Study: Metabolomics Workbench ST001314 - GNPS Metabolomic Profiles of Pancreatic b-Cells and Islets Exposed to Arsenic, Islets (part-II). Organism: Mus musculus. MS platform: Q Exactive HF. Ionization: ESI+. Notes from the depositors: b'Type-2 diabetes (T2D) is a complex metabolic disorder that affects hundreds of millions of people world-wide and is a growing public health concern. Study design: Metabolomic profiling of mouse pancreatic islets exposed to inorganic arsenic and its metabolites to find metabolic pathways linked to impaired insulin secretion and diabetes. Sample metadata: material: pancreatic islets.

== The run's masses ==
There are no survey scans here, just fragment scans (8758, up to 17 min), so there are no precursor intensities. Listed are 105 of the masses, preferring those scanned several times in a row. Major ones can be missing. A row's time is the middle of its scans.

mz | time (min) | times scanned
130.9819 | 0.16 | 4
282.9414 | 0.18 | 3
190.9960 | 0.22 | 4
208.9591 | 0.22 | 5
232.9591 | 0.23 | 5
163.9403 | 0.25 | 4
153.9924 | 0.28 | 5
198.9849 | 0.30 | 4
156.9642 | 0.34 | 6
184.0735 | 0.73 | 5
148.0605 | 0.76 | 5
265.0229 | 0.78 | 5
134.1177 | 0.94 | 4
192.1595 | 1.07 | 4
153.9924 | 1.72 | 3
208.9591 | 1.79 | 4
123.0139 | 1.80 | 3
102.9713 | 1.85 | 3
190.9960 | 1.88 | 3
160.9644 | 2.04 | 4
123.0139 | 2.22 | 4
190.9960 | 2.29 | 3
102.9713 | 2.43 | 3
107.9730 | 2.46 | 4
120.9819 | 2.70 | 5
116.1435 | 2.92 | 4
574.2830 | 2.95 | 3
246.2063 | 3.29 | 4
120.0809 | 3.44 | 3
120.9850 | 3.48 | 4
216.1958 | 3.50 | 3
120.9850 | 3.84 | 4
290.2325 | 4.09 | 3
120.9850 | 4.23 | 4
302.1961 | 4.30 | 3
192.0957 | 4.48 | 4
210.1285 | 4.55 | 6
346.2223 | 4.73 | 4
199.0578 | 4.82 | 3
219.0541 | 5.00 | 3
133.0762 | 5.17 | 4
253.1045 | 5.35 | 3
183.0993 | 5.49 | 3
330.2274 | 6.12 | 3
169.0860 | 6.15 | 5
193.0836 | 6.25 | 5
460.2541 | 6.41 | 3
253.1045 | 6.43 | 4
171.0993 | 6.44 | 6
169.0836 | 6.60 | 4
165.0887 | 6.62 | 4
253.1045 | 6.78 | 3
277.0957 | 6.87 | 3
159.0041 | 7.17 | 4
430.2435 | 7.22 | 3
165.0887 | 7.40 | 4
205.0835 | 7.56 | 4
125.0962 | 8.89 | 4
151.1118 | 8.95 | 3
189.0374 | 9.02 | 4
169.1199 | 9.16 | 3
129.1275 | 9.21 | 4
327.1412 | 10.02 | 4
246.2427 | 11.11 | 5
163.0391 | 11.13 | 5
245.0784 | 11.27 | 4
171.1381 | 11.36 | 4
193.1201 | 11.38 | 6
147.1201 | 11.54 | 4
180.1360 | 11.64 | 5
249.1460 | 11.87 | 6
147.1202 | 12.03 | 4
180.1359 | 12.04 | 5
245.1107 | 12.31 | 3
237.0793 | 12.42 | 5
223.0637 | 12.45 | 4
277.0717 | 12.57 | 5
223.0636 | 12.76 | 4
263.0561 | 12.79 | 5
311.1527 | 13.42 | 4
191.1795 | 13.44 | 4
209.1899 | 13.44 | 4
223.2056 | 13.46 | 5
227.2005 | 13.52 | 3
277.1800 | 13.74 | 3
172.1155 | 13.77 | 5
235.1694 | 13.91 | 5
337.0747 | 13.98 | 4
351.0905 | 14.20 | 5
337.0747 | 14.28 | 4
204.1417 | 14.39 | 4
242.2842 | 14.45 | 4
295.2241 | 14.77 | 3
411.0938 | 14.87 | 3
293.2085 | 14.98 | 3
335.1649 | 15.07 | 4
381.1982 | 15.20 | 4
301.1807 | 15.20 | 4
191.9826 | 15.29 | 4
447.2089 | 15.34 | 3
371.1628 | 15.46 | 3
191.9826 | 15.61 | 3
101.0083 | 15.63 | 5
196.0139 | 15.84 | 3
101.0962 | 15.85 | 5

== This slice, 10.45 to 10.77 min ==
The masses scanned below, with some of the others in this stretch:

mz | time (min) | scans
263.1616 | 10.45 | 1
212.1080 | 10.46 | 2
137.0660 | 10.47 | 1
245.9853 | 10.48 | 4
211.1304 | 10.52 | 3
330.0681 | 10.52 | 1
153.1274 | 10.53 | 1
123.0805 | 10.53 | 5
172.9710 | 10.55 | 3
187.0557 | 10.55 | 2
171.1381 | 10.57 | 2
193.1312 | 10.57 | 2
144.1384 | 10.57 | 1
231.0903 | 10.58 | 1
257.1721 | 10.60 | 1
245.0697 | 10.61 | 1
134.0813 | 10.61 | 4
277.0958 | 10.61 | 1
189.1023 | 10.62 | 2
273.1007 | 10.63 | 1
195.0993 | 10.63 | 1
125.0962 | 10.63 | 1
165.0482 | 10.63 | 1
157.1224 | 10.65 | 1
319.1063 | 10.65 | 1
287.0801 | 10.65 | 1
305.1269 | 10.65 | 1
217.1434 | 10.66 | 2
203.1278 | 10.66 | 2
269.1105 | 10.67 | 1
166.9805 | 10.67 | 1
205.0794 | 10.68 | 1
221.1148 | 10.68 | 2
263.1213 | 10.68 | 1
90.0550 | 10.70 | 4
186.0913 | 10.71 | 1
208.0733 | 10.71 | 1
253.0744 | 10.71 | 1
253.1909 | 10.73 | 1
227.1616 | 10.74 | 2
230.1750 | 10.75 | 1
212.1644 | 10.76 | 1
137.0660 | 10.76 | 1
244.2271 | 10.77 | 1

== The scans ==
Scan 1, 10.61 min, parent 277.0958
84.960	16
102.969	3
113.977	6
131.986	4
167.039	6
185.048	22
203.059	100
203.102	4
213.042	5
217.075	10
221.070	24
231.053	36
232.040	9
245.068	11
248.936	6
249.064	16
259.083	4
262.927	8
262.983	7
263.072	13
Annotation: Reads as metal adduct ion. Confidence 0.58.

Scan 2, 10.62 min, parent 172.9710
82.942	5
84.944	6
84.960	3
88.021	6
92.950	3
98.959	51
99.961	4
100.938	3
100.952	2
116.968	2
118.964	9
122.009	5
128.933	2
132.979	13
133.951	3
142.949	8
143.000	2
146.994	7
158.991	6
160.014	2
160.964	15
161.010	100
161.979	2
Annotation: Reads as inorganic or metal-containing ion. Confidence 0.80.

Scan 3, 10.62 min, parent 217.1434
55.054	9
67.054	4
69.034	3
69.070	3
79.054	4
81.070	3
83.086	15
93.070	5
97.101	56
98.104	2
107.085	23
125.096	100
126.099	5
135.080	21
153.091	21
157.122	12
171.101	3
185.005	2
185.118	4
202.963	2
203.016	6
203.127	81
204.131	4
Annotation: Tentatively Dimethyl azelate, COC(=O)CCCCCCCC(=O)OC or a related isomer (C11H20O4, [M+H]+). Confidence 0.52. Likely class: Fatty Acyls.
Assigned peaks:
- 203.127 C10H19O4+
- 185.118 C10H17O3+
- 157.122 C9H17O2+
- 153.091 C9H13O2+
- 135.080 C9H11O+
- 125.096 C8H13O+
- 107.085 C8H11+
- 97.101 C7H13+
- 93.070 C7H9+
- 83.086 C6H11+
- 67.054 C5H7+
- 55.054 C4H7+
Candidates for C11H20O4 [M+H]+, with the chance of each:
- Dimethyl azelate, COC(=O)CCCCCCCC(=O)OC 41%
- 10-Methoxy-10-oxodecanoic acid, COC(=O)CCCCCCCCC(=O)O 4%
- not listed 55%

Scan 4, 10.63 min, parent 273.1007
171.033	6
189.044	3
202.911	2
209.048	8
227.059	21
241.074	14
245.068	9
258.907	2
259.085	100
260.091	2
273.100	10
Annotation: Reads as metal adduct ion. Confidence 0.50.

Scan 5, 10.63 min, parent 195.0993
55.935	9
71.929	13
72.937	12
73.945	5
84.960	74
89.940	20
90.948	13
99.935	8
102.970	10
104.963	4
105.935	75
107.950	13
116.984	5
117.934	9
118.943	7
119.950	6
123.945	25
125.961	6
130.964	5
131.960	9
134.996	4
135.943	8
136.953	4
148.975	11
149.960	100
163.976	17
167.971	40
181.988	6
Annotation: Reads as inorganic or metal-containing ion. Confidence 0.80.

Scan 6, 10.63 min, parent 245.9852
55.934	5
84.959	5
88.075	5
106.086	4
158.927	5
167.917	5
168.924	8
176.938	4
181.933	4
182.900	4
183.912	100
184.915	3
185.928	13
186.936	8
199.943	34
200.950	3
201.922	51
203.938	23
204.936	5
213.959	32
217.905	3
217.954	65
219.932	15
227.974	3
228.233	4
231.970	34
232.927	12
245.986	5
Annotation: Reads as inorganic or metal-containing ion. Confidence 0.80.

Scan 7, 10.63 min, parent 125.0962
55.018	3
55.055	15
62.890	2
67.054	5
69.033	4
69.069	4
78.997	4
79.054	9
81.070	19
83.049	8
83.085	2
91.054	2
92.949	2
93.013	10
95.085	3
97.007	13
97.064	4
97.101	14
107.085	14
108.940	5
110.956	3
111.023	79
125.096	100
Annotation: The ion is C8H13O+.

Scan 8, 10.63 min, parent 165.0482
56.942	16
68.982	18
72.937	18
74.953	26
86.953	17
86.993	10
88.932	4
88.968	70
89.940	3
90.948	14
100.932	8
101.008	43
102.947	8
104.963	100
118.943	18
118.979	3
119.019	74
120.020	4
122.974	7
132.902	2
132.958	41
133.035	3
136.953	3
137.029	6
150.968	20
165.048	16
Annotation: Reads as inorganic or metal-containing ion. Confidence 0.80.

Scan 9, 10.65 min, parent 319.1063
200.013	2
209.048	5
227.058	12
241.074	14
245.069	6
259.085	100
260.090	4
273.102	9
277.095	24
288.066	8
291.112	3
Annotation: Losses from the precursor: C2H2O to 277.095, C2H4O2 to 259.085. No confident formula. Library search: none.

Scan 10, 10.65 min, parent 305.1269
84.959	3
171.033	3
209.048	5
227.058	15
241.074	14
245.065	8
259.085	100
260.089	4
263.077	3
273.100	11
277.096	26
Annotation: Losses from the precursor: C2H4 to 277.096, CH4O to 273.100, C2H6O to 259.085. No confident formula. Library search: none.

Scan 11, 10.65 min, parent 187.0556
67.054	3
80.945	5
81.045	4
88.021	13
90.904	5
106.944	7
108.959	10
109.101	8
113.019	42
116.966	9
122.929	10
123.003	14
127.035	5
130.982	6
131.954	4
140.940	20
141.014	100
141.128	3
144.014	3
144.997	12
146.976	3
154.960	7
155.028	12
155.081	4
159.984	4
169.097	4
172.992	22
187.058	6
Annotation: Losses from the precursor: C2H6O to 141.014. No confident formula. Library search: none.

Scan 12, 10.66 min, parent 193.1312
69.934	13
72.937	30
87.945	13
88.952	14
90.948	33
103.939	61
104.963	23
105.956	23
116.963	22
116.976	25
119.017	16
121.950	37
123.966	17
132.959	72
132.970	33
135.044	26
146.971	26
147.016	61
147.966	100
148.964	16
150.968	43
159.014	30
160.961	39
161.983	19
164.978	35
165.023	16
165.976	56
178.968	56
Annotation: Reads as inorganic or metal-containing ion. Confidence 0.80.

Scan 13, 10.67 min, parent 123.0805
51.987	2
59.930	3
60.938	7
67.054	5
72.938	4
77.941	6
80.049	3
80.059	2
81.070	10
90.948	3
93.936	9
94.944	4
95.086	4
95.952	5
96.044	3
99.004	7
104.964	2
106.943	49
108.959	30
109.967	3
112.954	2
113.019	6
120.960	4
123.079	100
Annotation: C8H11O+; most likely C8H10O as [M+H]+. No structure assigned.

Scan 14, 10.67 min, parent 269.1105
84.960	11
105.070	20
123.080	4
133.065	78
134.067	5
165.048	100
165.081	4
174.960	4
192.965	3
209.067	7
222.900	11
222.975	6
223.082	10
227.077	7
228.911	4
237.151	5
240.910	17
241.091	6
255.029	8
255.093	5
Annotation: Ion formula probably C16H17N2S+. Confidence 0.69.
Assigned peaks:
- 165.048 C8H9N2S+
- 105.070 C8H9+
Candidates for C16H16N2S [M+H]+, with the chance of each:
- Cc1cccc2cn(C(C)c3ccccc3)c(=S)n12 10%
- not listed 90%

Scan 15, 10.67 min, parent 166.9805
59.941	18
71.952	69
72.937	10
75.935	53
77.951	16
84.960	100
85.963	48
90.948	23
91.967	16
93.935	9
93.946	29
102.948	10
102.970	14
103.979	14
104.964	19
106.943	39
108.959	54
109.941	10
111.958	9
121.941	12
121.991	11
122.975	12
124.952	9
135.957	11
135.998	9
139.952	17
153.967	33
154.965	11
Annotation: Reads as inorganic or metal-containing ion. Confidence 0.80.

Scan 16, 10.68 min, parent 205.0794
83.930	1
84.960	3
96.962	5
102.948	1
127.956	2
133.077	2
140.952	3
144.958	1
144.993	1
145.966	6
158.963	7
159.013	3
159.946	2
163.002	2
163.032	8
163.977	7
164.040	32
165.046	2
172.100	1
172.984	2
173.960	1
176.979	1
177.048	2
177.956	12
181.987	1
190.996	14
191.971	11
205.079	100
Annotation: Ion formula probably C11H13N2S+. The call may need more than this one scan.

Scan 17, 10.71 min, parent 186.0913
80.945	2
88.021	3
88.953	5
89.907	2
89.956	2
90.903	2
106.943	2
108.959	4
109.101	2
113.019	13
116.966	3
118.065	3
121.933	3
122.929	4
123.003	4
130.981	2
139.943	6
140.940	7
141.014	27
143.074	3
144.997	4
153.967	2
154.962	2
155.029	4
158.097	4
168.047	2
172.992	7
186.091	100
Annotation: Ion formula probably C12H12NO+. The call may need more than this one scan.

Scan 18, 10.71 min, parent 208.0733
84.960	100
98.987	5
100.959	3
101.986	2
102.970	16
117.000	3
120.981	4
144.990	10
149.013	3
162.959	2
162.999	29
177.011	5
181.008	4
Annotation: Reads as calcium adduct ion (CaC6H15N3ONa+). Confidence 0.56.

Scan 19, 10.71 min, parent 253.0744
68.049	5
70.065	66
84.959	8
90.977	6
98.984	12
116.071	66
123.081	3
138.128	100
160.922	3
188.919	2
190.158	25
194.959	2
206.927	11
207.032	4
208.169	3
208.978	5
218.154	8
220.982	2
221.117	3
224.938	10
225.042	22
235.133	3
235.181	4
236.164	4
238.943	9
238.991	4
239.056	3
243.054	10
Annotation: Reads as siloxane background ion. A better scan would help confirm this. Confidence 0.93.

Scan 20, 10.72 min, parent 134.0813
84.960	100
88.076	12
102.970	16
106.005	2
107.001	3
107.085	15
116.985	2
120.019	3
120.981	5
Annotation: Ion formula probably C5H12NO3+. Another ion of the same compound would help confirm this. Some main peaks are unassigned, so the spectrum may be mixed.

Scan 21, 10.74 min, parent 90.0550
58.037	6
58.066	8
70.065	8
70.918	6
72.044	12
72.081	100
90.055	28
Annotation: The ion is C3H8NO2+.

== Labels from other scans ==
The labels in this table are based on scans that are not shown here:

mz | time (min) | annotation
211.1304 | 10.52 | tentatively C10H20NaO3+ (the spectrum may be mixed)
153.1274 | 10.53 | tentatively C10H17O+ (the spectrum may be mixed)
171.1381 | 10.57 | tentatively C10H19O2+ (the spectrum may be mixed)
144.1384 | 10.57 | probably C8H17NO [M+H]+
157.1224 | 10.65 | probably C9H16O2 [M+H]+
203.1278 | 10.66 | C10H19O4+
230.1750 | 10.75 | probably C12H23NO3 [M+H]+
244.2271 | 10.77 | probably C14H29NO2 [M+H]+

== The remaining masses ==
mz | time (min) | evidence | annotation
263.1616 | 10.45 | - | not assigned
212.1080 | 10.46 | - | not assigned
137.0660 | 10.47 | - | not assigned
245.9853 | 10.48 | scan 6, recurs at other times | probably an inorganic or metal-containing ion (perhaps background, or a peak's tail)
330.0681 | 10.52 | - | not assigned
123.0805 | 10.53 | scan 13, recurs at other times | probably C8H10O [M+H]+ (perhaps background, or a peak's tail)
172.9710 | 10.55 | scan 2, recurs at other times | probably an inorganic or metal-containing ion (perhaps background, or a peak's tail)
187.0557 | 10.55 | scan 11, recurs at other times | not assigned (perhaps background, or a peak's tail)
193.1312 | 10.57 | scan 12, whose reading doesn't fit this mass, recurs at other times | not assigned (perhaps background, or a peak's tail)
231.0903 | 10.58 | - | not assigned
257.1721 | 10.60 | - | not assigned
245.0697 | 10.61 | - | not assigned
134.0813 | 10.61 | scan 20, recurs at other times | tentatively C5H12NO3+ (the spectrum may be mixed) (perhaps background, or a peak's tail)
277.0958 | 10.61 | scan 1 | probably a metal adduct ion
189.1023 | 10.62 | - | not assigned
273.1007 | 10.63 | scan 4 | probably a metal adduct ion
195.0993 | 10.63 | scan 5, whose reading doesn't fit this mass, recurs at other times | not assigned (perhaps background, or a peak's tail)
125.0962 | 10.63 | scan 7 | probably C8H13O+
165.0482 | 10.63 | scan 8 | probably an inorganic or metal-containing ion
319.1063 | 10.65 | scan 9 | not assigned
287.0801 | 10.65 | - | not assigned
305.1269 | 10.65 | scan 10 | not assigned
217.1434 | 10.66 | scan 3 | tentatively Dimethyl azelate or an isomer, C11H20O4 [M+H]+
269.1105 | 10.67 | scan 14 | tentatively C16H17N2S+
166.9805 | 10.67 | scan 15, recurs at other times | probably an inorganic or metal-containing ion (perhaps background, or a peak's tail)
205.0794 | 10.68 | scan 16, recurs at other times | tentatively C11H13N2S+ (perhaps background, or a peak's tail)
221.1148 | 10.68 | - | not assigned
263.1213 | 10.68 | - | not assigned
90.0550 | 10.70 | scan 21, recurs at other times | probably C3H8NO2+ (perhaps background, or a peak's tail)
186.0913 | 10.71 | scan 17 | tentatively C12H12NO+
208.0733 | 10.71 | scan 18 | probably a calcium adduct ion
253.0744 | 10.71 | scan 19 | probably a siloxane background ion
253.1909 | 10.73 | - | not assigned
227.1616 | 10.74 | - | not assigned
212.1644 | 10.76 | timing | probably [M+H-H2O]+ of the molecule that gives 230.1750 (C12H23NO3)
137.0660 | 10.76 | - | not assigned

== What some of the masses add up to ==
- At 10.75 min, 2 masses probably come from one molecule, C12H23NO3: 230.1750 [M+H]+ and 212.1644 [M+H-H2O]+.